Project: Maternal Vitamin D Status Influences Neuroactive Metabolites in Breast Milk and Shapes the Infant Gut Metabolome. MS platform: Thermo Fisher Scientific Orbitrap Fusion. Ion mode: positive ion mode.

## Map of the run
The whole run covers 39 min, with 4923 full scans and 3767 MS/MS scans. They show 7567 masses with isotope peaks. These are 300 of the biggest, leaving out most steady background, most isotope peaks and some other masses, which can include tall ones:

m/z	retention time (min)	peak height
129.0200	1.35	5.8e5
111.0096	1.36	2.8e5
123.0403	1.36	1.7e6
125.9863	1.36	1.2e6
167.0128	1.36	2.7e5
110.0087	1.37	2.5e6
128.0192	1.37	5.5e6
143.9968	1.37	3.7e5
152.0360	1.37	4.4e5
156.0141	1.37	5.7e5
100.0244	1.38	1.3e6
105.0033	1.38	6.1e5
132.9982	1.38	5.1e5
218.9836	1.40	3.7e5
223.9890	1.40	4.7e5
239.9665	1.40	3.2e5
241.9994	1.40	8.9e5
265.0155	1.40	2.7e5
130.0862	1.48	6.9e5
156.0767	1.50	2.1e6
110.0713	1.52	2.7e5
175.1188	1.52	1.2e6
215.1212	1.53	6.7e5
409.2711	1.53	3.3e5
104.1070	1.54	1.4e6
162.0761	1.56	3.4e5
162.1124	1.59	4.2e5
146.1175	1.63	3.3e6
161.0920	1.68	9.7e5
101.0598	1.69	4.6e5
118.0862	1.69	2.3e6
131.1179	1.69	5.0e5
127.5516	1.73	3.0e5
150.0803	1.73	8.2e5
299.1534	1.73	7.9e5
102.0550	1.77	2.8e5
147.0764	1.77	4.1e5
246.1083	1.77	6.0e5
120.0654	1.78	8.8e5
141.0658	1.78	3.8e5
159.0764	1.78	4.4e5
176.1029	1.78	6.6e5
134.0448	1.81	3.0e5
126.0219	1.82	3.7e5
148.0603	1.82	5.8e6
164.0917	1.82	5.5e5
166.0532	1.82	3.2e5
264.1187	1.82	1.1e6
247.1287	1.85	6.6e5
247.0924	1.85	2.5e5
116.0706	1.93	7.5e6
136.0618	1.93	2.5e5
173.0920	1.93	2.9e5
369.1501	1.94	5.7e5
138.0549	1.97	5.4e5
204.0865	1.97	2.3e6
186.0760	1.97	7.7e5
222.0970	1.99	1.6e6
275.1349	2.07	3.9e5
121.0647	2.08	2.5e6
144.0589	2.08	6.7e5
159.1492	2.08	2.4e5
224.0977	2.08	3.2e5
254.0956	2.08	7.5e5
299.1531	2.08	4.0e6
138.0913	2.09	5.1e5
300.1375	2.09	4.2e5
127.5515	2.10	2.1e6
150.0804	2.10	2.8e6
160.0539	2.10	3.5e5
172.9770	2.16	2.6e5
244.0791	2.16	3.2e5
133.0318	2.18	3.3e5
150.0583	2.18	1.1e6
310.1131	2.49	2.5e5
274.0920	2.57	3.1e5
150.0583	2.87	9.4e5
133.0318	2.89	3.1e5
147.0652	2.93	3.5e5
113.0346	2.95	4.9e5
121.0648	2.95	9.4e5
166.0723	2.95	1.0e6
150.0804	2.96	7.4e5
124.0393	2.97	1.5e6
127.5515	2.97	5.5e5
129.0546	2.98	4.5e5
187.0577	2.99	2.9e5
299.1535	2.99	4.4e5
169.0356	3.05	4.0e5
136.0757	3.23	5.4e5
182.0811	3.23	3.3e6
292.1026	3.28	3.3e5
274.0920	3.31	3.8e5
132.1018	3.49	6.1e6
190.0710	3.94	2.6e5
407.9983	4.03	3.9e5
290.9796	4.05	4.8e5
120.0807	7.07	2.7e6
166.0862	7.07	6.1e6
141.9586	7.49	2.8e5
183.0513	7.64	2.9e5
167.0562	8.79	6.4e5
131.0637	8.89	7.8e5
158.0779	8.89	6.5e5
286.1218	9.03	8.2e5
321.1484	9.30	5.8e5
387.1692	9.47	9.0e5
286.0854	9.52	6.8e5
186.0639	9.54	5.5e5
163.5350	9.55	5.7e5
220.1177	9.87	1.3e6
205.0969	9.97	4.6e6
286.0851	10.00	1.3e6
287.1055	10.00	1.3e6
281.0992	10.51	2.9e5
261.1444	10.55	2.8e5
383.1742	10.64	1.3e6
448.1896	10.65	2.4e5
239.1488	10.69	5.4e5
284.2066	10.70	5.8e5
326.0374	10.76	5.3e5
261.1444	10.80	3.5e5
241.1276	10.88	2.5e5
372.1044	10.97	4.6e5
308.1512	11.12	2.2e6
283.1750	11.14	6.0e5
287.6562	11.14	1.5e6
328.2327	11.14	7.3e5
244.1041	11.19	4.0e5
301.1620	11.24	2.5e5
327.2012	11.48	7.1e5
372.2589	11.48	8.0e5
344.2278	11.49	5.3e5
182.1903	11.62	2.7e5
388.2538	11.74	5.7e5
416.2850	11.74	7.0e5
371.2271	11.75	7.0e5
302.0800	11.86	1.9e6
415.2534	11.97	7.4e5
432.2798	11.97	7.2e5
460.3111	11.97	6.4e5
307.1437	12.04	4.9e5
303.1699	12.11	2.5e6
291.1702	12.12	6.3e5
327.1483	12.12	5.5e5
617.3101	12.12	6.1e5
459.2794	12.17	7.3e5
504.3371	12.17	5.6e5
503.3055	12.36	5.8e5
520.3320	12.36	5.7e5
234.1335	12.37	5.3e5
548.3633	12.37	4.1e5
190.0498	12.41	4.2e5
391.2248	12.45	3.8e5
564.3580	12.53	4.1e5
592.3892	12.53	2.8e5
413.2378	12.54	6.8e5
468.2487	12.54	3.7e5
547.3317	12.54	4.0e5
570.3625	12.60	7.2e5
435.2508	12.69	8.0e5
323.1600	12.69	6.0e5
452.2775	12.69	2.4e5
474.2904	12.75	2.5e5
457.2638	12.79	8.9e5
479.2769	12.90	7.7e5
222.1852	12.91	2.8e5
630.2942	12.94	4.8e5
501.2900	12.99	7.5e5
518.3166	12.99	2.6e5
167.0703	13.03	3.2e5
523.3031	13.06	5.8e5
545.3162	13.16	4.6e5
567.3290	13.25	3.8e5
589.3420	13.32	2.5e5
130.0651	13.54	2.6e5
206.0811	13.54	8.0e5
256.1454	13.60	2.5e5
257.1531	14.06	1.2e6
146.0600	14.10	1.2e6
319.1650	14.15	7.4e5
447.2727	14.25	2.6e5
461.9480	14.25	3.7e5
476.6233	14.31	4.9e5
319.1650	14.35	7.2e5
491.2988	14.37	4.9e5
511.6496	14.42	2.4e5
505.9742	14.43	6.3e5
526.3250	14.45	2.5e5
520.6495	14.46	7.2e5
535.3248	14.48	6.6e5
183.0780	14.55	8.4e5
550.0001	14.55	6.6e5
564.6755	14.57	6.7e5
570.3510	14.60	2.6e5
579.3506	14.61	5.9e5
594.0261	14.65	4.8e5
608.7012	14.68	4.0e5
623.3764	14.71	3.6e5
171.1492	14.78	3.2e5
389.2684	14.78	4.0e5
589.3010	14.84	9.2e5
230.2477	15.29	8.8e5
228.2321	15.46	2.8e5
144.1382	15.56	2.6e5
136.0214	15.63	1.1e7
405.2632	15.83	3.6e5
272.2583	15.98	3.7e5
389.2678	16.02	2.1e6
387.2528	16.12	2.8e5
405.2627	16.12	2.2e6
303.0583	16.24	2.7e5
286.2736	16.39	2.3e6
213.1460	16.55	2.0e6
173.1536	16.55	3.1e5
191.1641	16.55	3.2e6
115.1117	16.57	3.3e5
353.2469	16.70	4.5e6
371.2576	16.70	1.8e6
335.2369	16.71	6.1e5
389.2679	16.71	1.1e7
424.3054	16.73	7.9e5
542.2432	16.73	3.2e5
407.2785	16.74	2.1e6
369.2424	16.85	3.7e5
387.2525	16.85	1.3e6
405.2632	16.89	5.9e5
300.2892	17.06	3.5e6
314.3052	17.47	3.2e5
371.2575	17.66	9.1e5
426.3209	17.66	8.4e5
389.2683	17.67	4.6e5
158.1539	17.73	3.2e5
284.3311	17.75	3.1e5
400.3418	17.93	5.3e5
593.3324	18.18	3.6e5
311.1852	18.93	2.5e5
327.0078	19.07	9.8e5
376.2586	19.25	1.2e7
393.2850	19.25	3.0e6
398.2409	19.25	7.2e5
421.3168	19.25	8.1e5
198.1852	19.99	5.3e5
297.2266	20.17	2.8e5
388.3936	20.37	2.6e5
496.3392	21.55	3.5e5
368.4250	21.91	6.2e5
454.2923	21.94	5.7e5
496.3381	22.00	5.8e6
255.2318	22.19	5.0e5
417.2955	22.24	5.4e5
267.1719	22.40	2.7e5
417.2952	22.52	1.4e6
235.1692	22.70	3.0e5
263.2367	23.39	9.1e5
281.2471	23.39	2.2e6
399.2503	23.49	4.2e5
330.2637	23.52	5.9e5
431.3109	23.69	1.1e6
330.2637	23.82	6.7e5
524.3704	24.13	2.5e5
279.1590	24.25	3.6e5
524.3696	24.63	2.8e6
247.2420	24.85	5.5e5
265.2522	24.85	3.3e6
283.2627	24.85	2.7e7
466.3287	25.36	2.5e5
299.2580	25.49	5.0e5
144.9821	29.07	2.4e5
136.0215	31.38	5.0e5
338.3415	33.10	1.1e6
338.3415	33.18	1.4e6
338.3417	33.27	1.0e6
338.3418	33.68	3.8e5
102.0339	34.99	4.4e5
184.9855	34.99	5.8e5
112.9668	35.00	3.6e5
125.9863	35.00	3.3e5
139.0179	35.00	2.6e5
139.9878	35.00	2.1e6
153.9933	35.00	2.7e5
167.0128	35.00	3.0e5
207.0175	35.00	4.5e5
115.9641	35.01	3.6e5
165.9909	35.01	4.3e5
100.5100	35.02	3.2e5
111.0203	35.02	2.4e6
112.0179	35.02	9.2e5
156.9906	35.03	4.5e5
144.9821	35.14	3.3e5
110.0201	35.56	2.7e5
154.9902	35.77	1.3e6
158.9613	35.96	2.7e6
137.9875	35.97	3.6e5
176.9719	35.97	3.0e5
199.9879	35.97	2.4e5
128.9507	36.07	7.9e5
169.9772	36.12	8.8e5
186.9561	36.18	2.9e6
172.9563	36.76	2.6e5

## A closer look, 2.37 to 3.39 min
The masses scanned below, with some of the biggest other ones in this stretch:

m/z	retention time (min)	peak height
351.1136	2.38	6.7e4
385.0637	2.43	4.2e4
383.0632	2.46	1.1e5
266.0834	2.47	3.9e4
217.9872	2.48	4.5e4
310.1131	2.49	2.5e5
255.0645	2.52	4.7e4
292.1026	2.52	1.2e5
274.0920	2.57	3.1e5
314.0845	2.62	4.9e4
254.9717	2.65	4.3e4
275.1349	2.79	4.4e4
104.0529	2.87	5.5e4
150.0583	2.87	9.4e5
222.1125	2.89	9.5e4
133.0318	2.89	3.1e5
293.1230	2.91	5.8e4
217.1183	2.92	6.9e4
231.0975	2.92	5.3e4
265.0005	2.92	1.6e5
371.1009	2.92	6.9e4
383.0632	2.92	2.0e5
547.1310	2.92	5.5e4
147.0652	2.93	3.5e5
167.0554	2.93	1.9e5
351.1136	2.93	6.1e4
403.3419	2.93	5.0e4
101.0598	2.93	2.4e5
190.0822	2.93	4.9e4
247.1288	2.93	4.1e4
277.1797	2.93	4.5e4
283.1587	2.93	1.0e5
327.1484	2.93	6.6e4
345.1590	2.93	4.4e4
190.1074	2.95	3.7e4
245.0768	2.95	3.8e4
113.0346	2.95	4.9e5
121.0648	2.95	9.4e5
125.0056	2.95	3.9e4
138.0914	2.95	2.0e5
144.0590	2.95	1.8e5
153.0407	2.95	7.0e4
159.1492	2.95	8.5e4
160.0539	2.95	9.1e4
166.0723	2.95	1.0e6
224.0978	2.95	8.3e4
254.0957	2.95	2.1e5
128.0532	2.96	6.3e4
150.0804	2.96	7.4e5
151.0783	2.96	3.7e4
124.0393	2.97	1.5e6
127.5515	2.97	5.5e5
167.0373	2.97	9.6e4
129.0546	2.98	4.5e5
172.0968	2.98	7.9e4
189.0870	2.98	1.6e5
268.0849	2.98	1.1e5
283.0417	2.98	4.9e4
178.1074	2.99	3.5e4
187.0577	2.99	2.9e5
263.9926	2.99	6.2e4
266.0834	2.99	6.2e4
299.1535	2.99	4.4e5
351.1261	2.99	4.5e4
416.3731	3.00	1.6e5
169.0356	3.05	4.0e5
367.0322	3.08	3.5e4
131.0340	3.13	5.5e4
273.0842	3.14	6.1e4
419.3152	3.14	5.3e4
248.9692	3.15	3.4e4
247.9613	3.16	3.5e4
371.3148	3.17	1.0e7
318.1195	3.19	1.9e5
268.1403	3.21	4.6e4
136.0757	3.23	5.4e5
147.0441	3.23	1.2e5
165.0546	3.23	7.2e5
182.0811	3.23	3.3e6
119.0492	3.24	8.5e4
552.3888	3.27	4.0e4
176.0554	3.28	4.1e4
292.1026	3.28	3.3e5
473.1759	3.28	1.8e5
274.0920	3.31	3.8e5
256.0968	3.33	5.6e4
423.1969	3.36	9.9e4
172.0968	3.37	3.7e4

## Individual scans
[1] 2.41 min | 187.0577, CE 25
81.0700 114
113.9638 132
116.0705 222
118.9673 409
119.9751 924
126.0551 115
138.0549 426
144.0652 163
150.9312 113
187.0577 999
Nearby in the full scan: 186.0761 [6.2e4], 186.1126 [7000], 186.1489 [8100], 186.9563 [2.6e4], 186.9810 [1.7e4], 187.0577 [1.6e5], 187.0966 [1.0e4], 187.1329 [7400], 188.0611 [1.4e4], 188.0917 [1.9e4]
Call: No annotation.

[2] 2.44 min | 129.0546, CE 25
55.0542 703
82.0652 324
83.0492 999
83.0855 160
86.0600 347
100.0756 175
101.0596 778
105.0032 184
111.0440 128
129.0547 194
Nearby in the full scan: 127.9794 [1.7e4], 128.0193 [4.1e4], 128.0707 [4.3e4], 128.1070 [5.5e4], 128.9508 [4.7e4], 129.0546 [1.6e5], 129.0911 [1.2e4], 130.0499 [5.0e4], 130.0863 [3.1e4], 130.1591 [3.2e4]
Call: Likely formula C6H8O3 ([M+H]+, ion C6H9O3+). (p = 0.76).
Annotated peaks:
- 129.0547 = precursor
- 111.0440 = C6H7O2+ (loss of H2O)
- 101.0596 = C5H9O2+ (loss of CO)
- 83.0492 = C5H7O+ (loss of CH2O2)
- 55.0542 = C4H7+ (loss of C2H2O3)
Ranked candidates for C6H8O3 [M+H]+:
- Sotolon, CC1=C(O)C(=O)OC1C 0.06
- 2-ethyl-3-hydroxy-2H-furan-5-one, CCC1OC(=O)C=C1O 0.06
- 2-ethyl-4-hydroxyfuran-3-one, CCC1OC=C(O)C1=O 0.06
- 2,3-dihydroxy-4-methylcyclopent-2-en-1-one, CC1CC(=O)C(O)=C1O 0.05
- 3,4-dioxohexanal, CCC(=O)C(=O)CC=O 0.04
- not listed 0.73

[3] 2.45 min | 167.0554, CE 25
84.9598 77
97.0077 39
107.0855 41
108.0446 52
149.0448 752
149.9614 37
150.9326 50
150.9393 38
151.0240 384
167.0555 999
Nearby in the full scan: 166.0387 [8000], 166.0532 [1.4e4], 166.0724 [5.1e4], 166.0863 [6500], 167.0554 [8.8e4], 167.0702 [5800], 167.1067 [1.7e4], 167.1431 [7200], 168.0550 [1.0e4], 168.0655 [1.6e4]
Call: Likely siloxane background ion. (p = 0.95)

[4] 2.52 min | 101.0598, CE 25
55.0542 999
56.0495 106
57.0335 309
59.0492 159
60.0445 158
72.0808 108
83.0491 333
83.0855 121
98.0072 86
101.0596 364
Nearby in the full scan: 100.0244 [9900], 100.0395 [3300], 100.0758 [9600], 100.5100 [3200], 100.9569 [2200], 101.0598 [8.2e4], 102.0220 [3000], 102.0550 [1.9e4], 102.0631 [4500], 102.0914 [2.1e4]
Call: Likely formula C5H8O2 ([M+H]+, ion C5H9O2+). (p = 0.82).
Annotated peaks:
- 101.0596 = precursor
- 83.0491 = C5H7O+ (loss of H2O)
- 59.0492 = C3H7O+ (loss of C2H2O)
- 57.0335 = C3H5O+ (loss of C2H4O)
- 55.0542 = C4H7+ (loss of CH2O2)
Ranked candidates:
- 3-Hydroxy-2-methyl-[S-(R,R)]-butanoic acid, CC(O)C(C)C(=O)O as [M+H-H2O]+ 0.07
- 5-valerolactone, O=C1CCCCO1 as [M+H]+ 0.05
- CCC(=O)C(C)=O as [M+H]+ 0.04
- Coffee furanone, CC1OCCC1=O as [M+H]+ 0.03
- not listed 0.81

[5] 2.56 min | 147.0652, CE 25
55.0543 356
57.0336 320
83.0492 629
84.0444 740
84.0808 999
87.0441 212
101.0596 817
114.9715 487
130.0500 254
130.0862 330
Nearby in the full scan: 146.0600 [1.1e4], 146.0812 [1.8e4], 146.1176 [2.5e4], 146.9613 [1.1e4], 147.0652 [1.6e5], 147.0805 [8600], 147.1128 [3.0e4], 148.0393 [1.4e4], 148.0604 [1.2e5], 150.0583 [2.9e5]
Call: Precursor loses CH2O2 to 101.0596, C2H4O2 to 87.0441, CH2O2 + H2O to 83.0492. Fragments with one fitting formula: 101.0596 C5H9O2+, 87.0441 C4H7O2+, 84.0808 C5H10N+, 84.0444 C4H6NO+, 83.0492 C5H7O+, 57.0336 C3H5O+, 55.0543 C4H7+. Commonly read as 84.0808 (lysine or pipecolate immonium), 84.0444 (glutamate or glutamine fragment), though other structures fit.

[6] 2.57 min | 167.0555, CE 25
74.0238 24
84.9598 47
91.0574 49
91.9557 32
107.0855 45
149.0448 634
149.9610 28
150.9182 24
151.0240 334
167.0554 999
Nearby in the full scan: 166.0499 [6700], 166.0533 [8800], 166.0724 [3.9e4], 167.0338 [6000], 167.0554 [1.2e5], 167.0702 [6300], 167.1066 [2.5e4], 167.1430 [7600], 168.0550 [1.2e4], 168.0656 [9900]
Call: Likely siloxane background ion. (p = 0.95)

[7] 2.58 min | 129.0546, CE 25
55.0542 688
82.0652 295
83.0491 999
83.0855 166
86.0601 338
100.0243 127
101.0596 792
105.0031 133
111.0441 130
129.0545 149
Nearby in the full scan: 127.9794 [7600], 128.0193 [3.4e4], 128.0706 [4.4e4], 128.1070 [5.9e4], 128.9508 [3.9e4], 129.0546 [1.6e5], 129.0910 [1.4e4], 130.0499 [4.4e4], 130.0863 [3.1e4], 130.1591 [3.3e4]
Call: Likely formula C6H8O3 ([M+H]+, ion C6H9O3+). A better scan would help confirm this. (p = 0.78).
Annotated peaks:
- 129.0545 = precursor
- 111.0441 = C6H7O2+ (loss of H2O)
- 101.0596 = C5H9O2+ (loss of CO)
- 83.0491 = C5H7O+ (loss of CH2O2)
- 55.0542 = C4H7+ (loss of C2H2O3)
Ranked candidates:
- Sotolon, CC1=C(O)C(=O)OC1C as [M+H]+ 0.21
- adipic acid, O=C(O)CCCCC(=O)O as [M+H-H2O]+ 0.11
- Oxepane-2,7-dione, O=C1CCCCC(=O)O1 as [M+H]+ 0.05
- not listed 0.63

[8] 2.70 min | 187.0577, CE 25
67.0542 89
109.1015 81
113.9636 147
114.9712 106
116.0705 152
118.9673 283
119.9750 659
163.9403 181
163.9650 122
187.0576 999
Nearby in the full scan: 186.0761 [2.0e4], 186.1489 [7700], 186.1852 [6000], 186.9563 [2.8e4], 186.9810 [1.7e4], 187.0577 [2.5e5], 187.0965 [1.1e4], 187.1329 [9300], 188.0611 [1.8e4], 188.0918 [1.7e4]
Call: Unknown.

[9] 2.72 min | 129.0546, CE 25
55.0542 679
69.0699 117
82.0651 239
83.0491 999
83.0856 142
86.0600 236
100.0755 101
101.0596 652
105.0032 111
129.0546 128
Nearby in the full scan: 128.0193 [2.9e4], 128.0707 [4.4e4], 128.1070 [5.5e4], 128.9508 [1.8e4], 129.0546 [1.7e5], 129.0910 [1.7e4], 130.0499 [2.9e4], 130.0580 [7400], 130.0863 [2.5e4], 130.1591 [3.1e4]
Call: Likely formula C6H8O3 ([M+H]+, ion C6H9O3+). A better scan would help confirm this. (p = 0.78).
Annotated peaks:
- 129.0546 = precursor
- 101.0596 = C5H9O2+ (loss of CO)
- 83.0491 = C5H7O+ (loss of CH2O2)
- 55.0542 = C4H7+ (loss of C2H2O3)
Ranked candidates:
- Sotolon, CC1=C(O)C(=O)OC1C as [M+H]+ 0.21
- adipic acid, O=C(O)CCCCC(=O)O as [M+H-H2O]+ 0.11
- Oxepane-2,7-dione, O=C1CCCCC(=O)O1 as [M+H]+ 0.05
- not listed 0.63

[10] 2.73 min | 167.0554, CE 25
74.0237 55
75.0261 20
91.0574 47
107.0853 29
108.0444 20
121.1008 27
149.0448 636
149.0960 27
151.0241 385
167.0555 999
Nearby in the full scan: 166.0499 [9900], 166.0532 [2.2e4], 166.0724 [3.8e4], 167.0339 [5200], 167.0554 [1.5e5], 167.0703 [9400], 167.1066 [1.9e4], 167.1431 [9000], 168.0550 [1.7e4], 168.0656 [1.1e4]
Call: Likely siloxane background ion. (p = 0.95)

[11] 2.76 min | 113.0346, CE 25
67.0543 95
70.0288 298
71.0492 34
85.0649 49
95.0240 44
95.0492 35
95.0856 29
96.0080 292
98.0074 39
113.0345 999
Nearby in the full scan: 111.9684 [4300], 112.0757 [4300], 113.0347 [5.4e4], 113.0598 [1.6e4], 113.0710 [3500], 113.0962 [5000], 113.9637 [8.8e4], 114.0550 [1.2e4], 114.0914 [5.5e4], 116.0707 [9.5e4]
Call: Likely Uracil, O=c1cc[nH]c(=O)[nH]1 or a close isomer (C4H4N2O2, [M+H]+). (p = 0.79).
Annotated peaks:
- 113.0345 = precursor
- 96.0080 = C4H2NO2+ (loss of NH3)
- 95.0240 = C4H3N2O+ (loss of H2O)
- 70.0288 = C3H4NO+ (loss of HNCO)
Ranked candidates for C4H4N2O2 [M+H]+:
- Uracil, O=c1cc[nH]c(=O)[nH]1 0.39
- not listed 0.61

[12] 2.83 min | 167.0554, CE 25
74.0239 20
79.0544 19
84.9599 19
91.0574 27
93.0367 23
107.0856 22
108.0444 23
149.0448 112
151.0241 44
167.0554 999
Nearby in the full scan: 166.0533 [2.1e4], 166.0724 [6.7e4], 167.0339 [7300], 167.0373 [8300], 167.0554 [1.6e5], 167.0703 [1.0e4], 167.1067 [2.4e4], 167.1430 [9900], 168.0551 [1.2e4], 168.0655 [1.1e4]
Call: Likely siloxane background ion. (p = 0.95)

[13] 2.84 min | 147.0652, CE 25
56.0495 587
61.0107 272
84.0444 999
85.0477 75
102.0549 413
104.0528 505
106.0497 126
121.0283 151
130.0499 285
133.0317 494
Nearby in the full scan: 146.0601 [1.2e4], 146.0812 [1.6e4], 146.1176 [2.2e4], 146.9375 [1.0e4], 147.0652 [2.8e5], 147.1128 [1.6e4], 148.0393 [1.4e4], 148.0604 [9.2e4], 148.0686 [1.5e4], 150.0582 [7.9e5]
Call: Likely formula C6H10O4 ([M+H]+, ion C6H11O4+). Some main peaks are unassigned, so the spectrum may be mixed.

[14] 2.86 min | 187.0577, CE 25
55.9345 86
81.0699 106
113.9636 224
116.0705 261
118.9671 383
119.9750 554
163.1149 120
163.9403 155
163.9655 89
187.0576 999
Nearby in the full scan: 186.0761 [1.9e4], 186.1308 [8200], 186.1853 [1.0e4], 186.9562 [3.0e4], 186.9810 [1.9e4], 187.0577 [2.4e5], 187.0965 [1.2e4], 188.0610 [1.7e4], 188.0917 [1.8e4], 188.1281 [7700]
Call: Ion formula probably C6H12NaO5+. The call may need more than this one scan. Some main peaks are unassigned, so the spectrum may be mixed.

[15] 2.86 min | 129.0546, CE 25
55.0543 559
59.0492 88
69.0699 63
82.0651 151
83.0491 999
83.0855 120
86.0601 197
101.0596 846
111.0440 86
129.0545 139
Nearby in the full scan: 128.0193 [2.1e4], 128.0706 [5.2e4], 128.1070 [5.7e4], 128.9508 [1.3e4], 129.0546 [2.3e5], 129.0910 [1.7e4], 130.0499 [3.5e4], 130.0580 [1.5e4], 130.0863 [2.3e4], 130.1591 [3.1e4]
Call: The ion is C6H9O3+. Possibly formed in the source. (p = 1.00).
Annotated peaks:
- 129.0545 = precursor
- 111.0440 = C6H7O2+ (loss of H2O)
- 101.0596 = C5H9O2+ (loss of CO)
- 83.0491 = C5H7O+ (loss of CH2O2)
- 59.0492 = C3H7O+ (loss of C3H2O2)
- 55.0543 = C4H7+ (loss of C2H2O3)

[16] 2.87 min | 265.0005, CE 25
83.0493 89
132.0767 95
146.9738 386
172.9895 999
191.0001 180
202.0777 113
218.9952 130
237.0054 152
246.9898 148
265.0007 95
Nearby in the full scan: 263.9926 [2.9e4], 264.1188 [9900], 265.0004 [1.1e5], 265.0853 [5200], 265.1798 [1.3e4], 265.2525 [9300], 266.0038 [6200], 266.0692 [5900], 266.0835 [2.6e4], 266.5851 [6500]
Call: Precursor loses H2O to 246.9898, CO to 237.0054, CH2O2 to 218.9952, C2H2O3 to 191.0001. Fragments with one fitting formula: 83.0493 C5H7O+.

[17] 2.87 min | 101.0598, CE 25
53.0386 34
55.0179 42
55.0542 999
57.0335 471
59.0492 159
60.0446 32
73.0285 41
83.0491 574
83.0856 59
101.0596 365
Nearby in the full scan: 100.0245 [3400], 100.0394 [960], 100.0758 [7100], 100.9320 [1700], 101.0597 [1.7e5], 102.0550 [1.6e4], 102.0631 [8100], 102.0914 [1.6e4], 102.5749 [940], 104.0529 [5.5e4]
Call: Elutes with scan 9, whose fragments include this mass, so it may be a piece broken off in the ion source. Going by this scan only: The ion is C5H9O2+. (p = 1.00).
Annotated peaks:
- 101.0596 = precursor
- 83.0491 = C5H7O+ (loss of H2O)
- 73.0285 = C3H5O2+ (loss of C2H4)
- 59.0492 = C3H7O+ (loss of C2H2O)
- 57.0335 = C3H5O+ (loss of C2H4O)
- 55.0542 = C4H7+ (loss of CH2O2)
- 55.0179 = C3H3O+ (loss of C2H6O)

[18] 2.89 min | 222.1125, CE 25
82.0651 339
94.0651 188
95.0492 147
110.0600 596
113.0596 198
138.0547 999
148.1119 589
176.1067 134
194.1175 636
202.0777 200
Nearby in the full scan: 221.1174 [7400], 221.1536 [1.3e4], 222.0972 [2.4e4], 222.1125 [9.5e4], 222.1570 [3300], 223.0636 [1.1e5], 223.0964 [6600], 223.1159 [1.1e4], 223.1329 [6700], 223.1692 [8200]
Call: Likely formula C12H15NO3 ([M+H]+, ion C12H16NO3+). (p = 0.78).
Annotated peaks:
- 194.1175 = C11H16NO2+ (loss of CO)
- 176.1067 = C11H14NO+ (loss of CH2O2)
- 148.1119 = C10H14N+ (loss of C2H2O3)
- 138.0547 = C7H8NO2+ (loss of C5H8O)
- 113.0596 = C6H9O2+
- 110.0600 = C6H8NO+
- 95.0492 = C6H7O+
- 94.0651 = C6H8N+
- 82.0651 = C5H8N+
Ranked candidates for C12H15NO3 [M+H]+:
- CCC(C)C1C(=O)OCc2ccc(C=O)n21 0.23
- Cc1ccc(C=O)n1C1C(=O)OC(C)C1C (in silico) 0.03
- not listed 0.74

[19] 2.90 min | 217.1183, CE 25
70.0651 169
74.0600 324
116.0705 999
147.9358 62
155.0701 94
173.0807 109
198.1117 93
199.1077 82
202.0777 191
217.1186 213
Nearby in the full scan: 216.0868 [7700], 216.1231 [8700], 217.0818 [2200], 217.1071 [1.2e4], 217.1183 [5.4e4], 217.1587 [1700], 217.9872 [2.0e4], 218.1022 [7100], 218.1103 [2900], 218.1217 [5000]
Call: [M+H]+ of C9H16N2O4; a weak lead is H-thr-pro-oh, CC(O)C(N)C(=O)N1CCCC1C(=O)O or something close to it. (p = 0.56). Likely class: Carboxylic acids and derivatives.
Annotated peaks:
- 217.1186 = precursor
- 199.1077 = C9H15N2O3+ (loss of H2O)
- 173.0807 = C8H13O4+ (loss of CH4N2)
- 155.0701 = C8H11O3+ (loss of CH6N2O)
- 116.0705 = C5H10NO2+
- 74.0600 = C3H8NO+
- 70.0651 = C4H8N+

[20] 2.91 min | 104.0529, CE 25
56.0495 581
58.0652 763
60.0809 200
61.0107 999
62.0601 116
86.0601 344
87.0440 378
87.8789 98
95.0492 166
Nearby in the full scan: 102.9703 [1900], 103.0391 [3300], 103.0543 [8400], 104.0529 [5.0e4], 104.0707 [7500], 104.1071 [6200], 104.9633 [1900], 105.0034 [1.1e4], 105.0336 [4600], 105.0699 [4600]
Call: The ion is C4H10NS+. Possibly formed in the source. (p = 1.00).
Annotated peaks:
- 61.0107 = C2H5S+ (loss of C2H5N)
- 60.0809 = C3H10N+ (loss of CS)
- 58.0652 = C3H8N+ (loss of CH2S)
- 56.0495 = C3H6N+ (loss of CH4S)

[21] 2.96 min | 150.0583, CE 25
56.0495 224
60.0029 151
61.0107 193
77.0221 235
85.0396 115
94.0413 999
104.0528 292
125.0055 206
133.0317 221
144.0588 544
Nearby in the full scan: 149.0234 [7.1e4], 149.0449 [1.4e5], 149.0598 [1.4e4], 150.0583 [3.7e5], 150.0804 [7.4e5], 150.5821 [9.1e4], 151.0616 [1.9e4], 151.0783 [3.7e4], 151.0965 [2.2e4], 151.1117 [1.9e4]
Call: Ion formula probably C5H12NO2S+. Some main peaks are unassigned, so the spectrum may be mixed. The spectrum may be mixed.

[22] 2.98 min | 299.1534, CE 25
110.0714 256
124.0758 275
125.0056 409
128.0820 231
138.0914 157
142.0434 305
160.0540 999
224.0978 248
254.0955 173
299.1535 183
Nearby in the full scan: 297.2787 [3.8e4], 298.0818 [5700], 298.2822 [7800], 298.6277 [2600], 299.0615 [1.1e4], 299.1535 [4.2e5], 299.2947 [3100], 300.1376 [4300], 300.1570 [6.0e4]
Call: Likely formula C13H22N4O2S ([M+H]+, ion C13H23N4O2S+). (p = 0.91).
Annotated peaks:
- 299.1535 = precursor
- 254.0955 = C11H16N3O2S+ (loss of C2H7N)
- 224.0978 = C11H16N2OS+•
- 160.0540 = C5H10N3OS+
- 142.0434 = C5H8N3S+
- 138.0914 = C8H12NO+
- 128.0820 = C5H10N3O+
- 125.0056 = C6H5OS+
- 124.0758 = C7H10NO+
- 110.0714 = C5H8N3+

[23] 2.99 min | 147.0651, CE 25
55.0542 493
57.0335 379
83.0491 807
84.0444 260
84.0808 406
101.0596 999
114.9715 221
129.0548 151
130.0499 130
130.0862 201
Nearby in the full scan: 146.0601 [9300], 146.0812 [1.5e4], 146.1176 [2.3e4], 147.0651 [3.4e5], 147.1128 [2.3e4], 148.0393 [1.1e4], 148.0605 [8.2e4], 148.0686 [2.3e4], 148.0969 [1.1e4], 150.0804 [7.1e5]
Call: Precursor loses H2O to 129.0548, CH2O2 to 101.0596, CH2O2 + H2O to 83.0491. Fragments with one fitting formula: 129.0548 C6H9O3+, 101.0596 C5H9O2+, 84.0808 C5H10N+, 84.0444 C4H6NO+, 83.0491 C5H7O+, 57.0335 C3H5O+, 55.0542 C4H7+. Commonly read as 84.0808 (lysine or pipecolate immonium), 84.0444 (glutamate or glutamine fragment), though other structures fit.

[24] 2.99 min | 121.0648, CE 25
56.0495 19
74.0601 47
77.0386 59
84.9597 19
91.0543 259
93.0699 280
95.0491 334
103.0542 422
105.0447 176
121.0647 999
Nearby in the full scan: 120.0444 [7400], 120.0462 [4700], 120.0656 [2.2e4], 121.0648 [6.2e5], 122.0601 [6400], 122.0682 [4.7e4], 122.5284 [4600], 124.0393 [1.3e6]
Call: The ion is C8H9O+. (p = 1.00).
Annotated peaks:
- 121.0647 = precursor
- 103.0542 = C8H7+ (loss of H2O)
- 95.0491 = C6H7O+ (loss of C2H2)
- 93.0699 = C7H9+ (loss of CO)
- 91.0543 = C7H7+ (loss of CH2O)
- 77.0386 = C6H5+ (loss of C2H4O)

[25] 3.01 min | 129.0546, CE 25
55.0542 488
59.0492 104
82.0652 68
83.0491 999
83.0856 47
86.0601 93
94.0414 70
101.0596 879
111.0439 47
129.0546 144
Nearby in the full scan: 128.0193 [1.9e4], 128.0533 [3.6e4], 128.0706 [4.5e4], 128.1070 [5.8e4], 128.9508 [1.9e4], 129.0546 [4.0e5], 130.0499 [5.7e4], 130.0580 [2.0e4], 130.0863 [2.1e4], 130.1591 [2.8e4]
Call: The ion is C6H9O3+. (p = 1.00).
Annotated peaks:
- 129.0546 = precursor
- 111.0439 = C6H7O2+ (loss of H2O)
- 101.0596 = C5H9O2+ (loss of CO)
- 83.0491 = C5H7O+ (loss of CH2O2)
- 59.0492 = C3H7O+ (loss of C3H2O2)
- 55.0542 = C4H7+ (loss of C2H2O3)

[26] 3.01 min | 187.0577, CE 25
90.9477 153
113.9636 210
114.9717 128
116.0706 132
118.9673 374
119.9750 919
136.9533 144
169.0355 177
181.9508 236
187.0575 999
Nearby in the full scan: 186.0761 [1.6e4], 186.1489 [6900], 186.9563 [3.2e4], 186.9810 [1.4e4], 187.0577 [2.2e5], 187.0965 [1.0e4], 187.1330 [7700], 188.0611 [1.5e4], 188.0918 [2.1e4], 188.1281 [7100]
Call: No annotation.

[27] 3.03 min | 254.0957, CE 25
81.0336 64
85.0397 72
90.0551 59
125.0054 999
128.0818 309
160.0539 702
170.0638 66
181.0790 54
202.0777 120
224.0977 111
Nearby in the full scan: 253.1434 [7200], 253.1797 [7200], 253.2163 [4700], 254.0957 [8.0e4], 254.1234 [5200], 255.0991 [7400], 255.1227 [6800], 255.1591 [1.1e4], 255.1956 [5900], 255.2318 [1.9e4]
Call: Appears at about the same time as scan 22, which has this ion among its fragments, so it may be a piece broken off in the ion source. Going by this scan only: Ion formula probably C11H16N3O2S+. (p = 0.78).
Annotated peaks:
- 181.0790 = C9H13N2S+ (loss of C2H3NO2)
- 170.0638 = C8H12NOS+ (loss of C3H4N2O)
- 160.0539 = C5H10N3OS+ (loss of C6H6O)
- 128.0818 = C5H10N3O+
- 125.0054 = C6H5OS+
- 90.0551 = C3H8NO2+
- 85.0397 = C3H5N2O+
- 81.0336 = C5H5O+

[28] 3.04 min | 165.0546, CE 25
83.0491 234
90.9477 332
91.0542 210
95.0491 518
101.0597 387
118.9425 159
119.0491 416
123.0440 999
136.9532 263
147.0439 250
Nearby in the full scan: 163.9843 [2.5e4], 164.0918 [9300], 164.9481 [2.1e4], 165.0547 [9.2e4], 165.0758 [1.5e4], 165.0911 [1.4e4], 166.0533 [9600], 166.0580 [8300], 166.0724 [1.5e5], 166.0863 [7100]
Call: The ion is C9H9O3+. (p = 0.99).
Annotated peaks:
- 147.0439 = C9H7O2+ (loss of H2O)
- 123.0440 = C7H7O2+ (loss of C2H2O)
- 119.0491 = C8H7O+ (loss of CH2O2)
- 95.0491 = C6H7O+ (loss of C3H2O2)
- 91.0542 = C7H7+ (loss of C2H2O3)
- 83.0491 = C5H7O+ (loss of C4H2O2)

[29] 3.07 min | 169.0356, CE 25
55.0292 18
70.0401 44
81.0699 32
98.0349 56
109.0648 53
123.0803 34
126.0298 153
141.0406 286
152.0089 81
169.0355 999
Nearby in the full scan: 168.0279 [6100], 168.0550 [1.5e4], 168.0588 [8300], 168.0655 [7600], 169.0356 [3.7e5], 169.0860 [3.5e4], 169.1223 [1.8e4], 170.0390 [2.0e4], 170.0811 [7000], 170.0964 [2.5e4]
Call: Likely Uric acid, O=c1[nH]c(=O)c2[nH]c(O)nc2[nH]1 (C5H4N4O3, [M+H]+). (p = 0.85).
Annotated peaks:
- 169.0355 = precursor
- 141.0406 = C4H5N4O2+ (loss of CO)
- 126.0298 = C4H4N3O2+ (loss of HNCO)
- 98.0349 = C3H4N3O+ (loss of C2HNO2)
- 55.0292 = C2H3N2+
Ranked candidates for C5H4N4O3 [M+H]+:
- Uric acid, O=c1[nH]c(=O)c2[nH]c(O)nc2[nH]1 0.85
- 2,4-dihydro-1H-pyrazolo[4,3-d]pyrimidine-3,5,7-trione, O=c1[nH]c(=O)c2[nH][nH]c(=O)c2[nH]1 0.04
- not listed 0.11

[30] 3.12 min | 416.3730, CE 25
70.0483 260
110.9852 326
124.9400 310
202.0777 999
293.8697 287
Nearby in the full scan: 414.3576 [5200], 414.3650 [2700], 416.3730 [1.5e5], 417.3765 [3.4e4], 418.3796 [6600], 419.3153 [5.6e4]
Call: Ion formula probably C24H50NO4+. Some main peaks are unassigned, so the spectrum may be mixed.

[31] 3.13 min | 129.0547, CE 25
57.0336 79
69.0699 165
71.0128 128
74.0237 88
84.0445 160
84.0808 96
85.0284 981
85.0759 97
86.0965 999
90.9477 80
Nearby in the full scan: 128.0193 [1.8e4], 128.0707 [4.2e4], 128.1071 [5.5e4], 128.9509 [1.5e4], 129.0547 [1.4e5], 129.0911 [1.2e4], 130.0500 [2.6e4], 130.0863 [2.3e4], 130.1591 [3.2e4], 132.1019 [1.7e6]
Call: Fragments with one fitting formula: 85.0284 C4H5O2+, 84.0445 C4H6NO+, 74.0237 C2H4NO2+, 71.0128 C3H3O2+, 69.0699 C5H9+, 57.0336 C3H5O+. Commonly read as 84.0445 (glutamate or glutamine fragment), though other structures fit.

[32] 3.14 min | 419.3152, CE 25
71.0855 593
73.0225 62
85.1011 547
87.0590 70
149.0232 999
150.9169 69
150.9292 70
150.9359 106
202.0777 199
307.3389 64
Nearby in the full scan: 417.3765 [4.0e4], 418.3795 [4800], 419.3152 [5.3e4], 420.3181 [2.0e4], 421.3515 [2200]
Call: Likely Diisononyl phthalate, CC(C)CCCCCCOC(=O)c1ccccc1C(=O)OCCCCCCC(C)C or a close isomer (C26H42O4, [M+H]+). (p = 0.80).
Annotated peaks:
- 149.0232 = C8H5O3+
- 85.1011 = C6H13+
- 71.0855 = C5H11+
Ranked candidates for C26H42O4 [M+H]+:
- Diisononyl phthalate, CC(C)CCCCCCOC(=O)c1ccccc1C(=O)OCCCCCCC(C)C 0.20
- Bis(3,5,5-trimethylhexyl) phthalate, CC(CCOC(=O)c1ccccc1C(=O)OCCC(C)CC(C)(C)C)CC(C)(C)C 0.09
- bis(2,4-dimethylheptyl) benzene-1,2-dicarboxylate, CCCC(C)CC(C)COC(=O)c1ccccc1C(=O)OCC(C)CC(C)CCC 0.05
- Dinonyl phthalate, CCCCCCCCCOC(=O)c1ccccc1C(=O)OCCCCCCCCC 0.04
- not listed 0.62

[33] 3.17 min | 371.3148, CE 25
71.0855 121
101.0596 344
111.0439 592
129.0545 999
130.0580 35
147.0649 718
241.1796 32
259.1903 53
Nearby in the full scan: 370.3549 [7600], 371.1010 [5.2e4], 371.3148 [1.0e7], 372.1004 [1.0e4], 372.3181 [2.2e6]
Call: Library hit: Di(2-ethylhexyl) adipate; C22H42O4; [M+H]+; CCCCC(CC)COC(=O)CCCCC(=O)OCC(CC)CCCC.
Annotated peaks:
- 259.1903 = C14H27O4+ from *OC(=O)CCCCC(=O)OCC(CC)CCCC
- 241.1796 = C14H25O3+ from *C(=O)CCCCC(=O)OCC(CC)CCCC
- 147.0649 = C6H11O4+
- 129.0545 = C6H9O3+
- 111.0439 = C6H7O2+
- 101.0596 = C5H9O2+
- 71.0855 = C5H11+

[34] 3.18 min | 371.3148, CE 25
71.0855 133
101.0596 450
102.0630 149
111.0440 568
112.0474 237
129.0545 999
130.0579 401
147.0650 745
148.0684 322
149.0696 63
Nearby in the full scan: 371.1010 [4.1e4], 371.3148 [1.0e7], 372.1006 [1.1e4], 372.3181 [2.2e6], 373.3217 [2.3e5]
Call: Tentatively Di(2-ethylhexyl) adipate, CCCCC(CC)COC(=O)CCCCC(=O)OCC(CC)CCCC (C22H42O4, [M+H]+). (p = 0.69).
Annotated peaks:
- 147.0650 = C6H11O4+
- 129.0545 = C6H9O3+
- 111.0440 = C6H7O2+
- 101.0596 = C5H9O2+
- 71.0855 = C5H11+
Ranked candidates for C22H42O4 [M+H]+:
- Di(2-ethylhexyl) adipate, CCCCC(CC)COC(=O)CCCCC(=O)OCC(CC)CCCC 0.69
- not listed 0.31

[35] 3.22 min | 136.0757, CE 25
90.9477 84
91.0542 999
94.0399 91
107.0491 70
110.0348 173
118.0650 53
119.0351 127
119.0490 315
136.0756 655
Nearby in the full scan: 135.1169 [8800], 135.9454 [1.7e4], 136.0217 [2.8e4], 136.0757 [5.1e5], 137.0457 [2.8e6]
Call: The ion is C8H10NO+. Possibly formed in the source. (p = 1.00).
Annotated peaks:
- 136.0756 = precursor
- 119.0490 = C8H7O+ (loss of NH3)
- 118.0650 = C8H8N+ (loss of H2O)
- 107.0491 = C7H7O+ (loss of CH3N)
- 91.0542 = C7H7+ (loss of CH3NO)

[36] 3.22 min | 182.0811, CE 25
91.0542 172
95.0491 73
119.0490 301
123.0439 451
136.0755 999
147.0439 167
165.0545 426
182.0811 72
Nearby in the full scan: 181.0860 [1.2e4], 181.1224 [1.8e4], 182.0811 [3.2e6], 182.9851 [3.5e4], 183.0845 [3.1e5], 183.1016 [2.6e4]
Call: Appears at about the same time as scan 28, and together they fit one molecule, C9H8O3, as [M+H]+ there and [M+NH4]+ here. The ion is then C9H12NO3+.
Annotated peaks:
- 182.0811 = precursor
- 165.0545 = C9H9O3+ (loss of NH3)
- 147.0439 = C9H7O2+ (loss of H2O + NH3)
- 136.0755 = C8H10NO+ (loss of CH2O2)
- 123.0439 = C7H7O2+ (loss of C2H5NO)
- 119.0490 = C8H7O+ (loss of CH5NO2)
- 95.0491 = C6H7O+ (loss of C3H5NO2)
- 91.0542 = C7H7+ (loss of C2H5NO3)

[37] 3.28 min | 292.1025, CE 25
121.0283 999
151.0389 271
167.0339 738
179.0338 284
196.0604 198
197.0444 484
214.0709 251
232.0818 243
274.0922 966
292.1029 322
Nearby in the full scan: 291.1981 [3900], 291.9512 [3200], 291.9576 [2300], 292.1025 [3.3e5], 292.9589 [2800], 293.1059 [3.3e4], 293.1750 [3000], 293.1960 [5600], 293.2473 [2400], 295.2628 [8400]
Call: The ion is C11H18NO8+. (p = 1.00).
Annotated peaks:
- 292.1029 = precursor
- 274.0922 = C11H16NO7+ (loss of H2O)
- 232.0818 = C9H14NO6+ (loss of C2H4O2)
- 214.0709 = C9H12NO5+ (loss of C2H6O3)
- 197.0444 = C9H9O5+
- 196.0604 = C9H10NO4+
- 179.0338 = C9H7O4+
- 167.0339 = C8H7O4+
- 151.0389 = C8H7O3+
- 121.0283 = C7H5O2+

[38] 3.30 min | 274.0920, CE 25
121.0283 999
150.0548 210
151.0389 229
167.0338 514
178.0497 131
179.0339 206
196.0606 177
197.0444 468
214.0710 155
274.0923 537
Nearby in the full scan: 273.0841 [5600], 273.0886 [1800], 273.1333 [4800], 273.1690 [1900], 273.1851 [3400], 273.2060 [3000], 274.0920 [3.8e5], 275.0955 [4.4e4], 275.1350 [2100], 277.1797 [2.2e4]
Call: Elutes with scan 37, which has this ion among its fragments, so it may be a piece broken off in the ion source. From this scan alone: The ion is C11H16NO7+. (p = 1.00).
Annotated peaks:
- 274.0923 = precursor
- 214.0710 = C9H12NO5+ (loss of C2H4O2)
- 197.0444 = C9H9O5+ (loss of C2H7NO2)
- 196.0606 = C9H10NO4+ (loss of C2H6O3)
- 179.0339 = C9H7O4+
- 178.0497 = C9H8NO3+
- 167.0338 = C8H7O4+
- 151.0389 = C8H7O3+
- 150.0548 = C8H8NO2+
- 121.0283 = C7H5O2+

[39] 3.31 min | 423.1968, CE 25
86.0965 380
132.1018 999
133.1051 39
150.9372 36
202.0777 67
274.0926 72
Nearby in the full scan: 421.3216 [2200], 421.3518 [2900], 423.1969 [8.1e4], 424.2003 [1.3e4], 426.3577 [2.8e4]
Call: Formula candidates: C17H31N2O10+ 0.75. If right, neutral C17H30N2O10, [M+H]+. If C17H31N2O10+: assigned ions: 274.0926 C11H16NO7+, 132.1018 C6H14NO2+, 86.0965 C5H12N+.

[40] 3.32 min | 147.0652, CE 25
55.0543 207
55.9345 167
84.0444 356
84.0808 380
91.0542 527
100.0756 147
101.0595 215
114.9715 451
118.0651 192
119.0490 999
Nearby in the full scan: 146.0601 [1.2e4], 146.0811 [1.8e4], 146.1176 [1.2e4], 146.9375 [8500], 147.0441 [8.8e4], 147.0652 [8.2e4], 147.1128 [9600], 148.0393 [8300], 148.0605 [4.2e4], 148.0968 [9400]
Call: Fragments with one fitting formula: 101.0595 C5H9O2+, 84.0808 C5H10N+, 84.0444 C4H6NO+, 55.0543 C4H7+. Commonly read as 84.0808 (lysine or pipecolate immonium), 84.0444 (glutamate or glutamine fragment), though other structures fit. The spectrum may be mixed.

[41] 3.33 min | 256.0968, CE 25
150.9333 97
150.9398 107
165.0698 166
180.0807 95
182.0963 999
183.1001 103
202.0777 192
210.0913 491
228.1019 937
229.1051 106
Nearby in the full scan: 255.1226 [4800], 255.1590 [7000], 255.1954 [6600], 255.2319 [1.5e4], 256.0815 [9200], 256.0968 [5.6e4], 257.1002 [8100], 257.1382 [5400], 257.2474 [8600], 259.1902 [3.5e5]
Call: Likely formula C15H13NO3 ([M+H]+, ion C15H14NO3+). (p = 0.78).
Annotated peaks:
- 228.1019 = C14H14NO2+ (loss of CO)
- 210.0913 = C14H12NO+ (loss of CH2O2)
- 182.0963 = C13H12N+ (loss of C2H2O3)
- 180.0807 = C13H10N+ (loss of C2H4O3)
- 165.0698 = C13H9+ (loss of C2H5NO3)
Ranked candidates for C15H13NO3 [M+H]+:
- O=Cc1ccc2n1C(Cc1ccccc1)C(=O)OC2 0.16
- not listed 0.84

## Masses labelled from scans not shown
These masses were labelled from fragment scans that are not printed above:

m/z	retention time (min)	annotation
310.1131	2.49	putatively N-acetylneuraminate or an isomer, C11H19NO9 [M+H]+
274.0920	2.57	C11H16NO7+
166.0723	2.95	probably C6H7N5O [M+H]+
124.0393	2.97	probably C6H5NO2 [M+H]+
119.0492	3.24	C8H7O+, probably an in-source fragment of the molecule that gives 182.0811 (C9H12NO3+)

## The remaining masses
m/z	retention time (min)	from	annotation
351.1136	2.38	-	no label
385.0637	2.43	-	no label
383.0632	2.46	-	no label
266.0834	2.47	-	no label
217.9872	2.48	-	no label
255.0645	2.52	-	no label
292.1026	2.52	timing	probably [M+H-H2O]+ of the molecule that gives 310.1131 (putatively N-acetylneuraminate or an isomer)
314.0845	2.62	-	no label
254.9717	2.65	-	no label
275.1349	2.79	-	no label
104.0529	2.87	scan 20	C4H10NS+
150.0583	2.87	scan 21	tentatively C5H12NO2S+ (the spectrum may be mixed)
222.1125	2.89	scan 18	probably C12H15NO3 [M+H]+
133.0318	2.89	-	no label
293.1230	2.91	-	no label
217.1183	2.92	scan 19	tentatively H-thr-pro-oh or an isomer, C9H16N2O4 [M+H]+
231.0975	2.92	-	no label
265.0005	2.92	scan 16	no label
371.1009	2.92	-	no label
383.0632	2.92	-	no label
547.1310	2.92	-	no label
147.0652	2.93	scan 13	probably C6H10O4 [M+H]+ (the spectrum may be mixed)
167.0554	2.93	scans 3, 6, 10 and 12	probably a siloxane background ion
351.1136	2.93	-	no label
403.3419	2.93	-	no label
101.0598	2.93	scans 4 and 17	probably C5H8O2 [M+H]+
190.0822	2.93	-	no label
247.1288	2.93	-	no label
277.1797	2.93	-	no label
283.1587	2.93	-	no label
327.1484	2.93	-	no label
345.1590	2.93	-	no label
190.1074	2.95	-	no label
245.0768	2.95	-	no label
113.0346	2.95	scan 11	likely Uracil or an isomer, C4H4N2O2 [M+H]+
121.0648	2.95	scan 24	C8H9O+
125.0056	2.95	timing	probably an in-source fragment of the molecule that gives 299.1535 (C13H22N4O2S)
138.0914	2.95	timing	probably an in-source fragment of the molecule that gives 299.1535 (C13H22N4O2S)
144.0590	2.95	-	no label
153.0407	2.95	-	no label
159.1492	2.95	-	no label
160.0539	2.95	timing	probably an in-source fragment of the molecule that gives 299.1535 (C13H22N4O2S)
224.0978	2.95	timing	probably an in-source fragment of the molecule that gives 299.1535 (C13H22N4O2S)
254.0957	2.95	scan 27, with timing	C11H16N3O2S+, probably an in-source fragment of the molecule that gives 299.1535 (C13H22N4O2S)
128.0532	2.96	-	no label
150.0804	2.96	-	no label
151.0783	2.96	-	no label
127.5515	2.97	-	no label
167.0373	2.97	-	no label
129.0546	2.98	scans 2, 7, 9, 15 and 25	probably C6H8O3 [M+H]+
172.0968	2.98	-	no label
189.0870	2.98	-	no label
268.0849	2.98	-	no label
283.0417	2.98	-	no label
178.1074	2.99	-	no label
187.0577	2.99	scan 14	tentatively C6H12NaO5+ (the spectrum may be mixed)
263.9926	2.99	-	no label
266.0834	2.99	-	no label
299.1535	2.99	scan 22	probably C13H22N4O2S [M+H]+
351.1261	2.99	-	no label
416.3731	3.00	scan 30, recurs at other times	tentatively C24H50NO4+ (the spectrum may be mixed) (perhaps background, or a peak's tail)
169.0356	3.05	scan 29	likely Uric acid, C5H4N4O3 [M+H]+
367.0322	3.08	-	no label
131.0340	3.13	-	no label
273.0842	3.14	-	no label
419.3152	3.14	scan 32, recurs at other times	likely Diisononyl phthalate or an isomer, C26H42O4 [M+H]+, usually a lab contaminant (perhaps background, or a peak's tail)
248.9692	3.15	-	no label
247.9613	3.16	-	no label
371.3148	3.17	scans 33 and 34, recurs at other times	putatively Di(2-ethylhexyl) adipate, C22H42O4 [M+H]+, usually a lab contaminant (perhaps background, or a peak's tail)
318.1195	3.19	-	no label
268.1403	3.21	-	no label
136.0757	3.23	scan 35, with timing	C8H10NO+, probably an in-source fragment of the molecule that gives 182.0811 (C9H12NO3+)
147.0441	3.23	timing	probably an in-source fragment of the molecule that gives 182.0811 (C9H12NO3+)
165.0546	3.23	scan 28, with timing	C9H9O3+, probably an in-source fragment of the molecule that gives 182.0811 (C9H12NO3+)
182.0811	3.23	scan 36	C9H12NO3+
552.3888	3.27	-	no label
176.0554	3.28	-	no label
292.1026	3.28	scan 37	C11H18NO8+
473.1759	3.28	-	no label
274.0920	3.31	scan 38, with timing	C11H16NO7+, probably an in-source fragment of the molecule that gives 292.1026 (C11H18NO8+)
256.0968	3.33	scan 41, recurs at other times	probably C15H13NO3 [M+H]+ (perhaps background, or a peak's tail)
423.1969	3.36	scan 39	no label
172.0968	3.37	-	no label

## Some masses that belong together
- At 2.49 min, 2 masses probably come from one molecule, putatively N-acetylneuraminate or an isomer (C11H19NO9): 310.1131 [M+H]+ and 292.1026 [M+H-H2O]+.
- At 2.99 min, 6 masses probably come from one molecule, C13H22N4O2S: 299.1535 [M+H]+, 125.0056 fragment, 138.0914 fragment, 160.0539 fragment, 224.0978 fragment and 254.0957 fragment.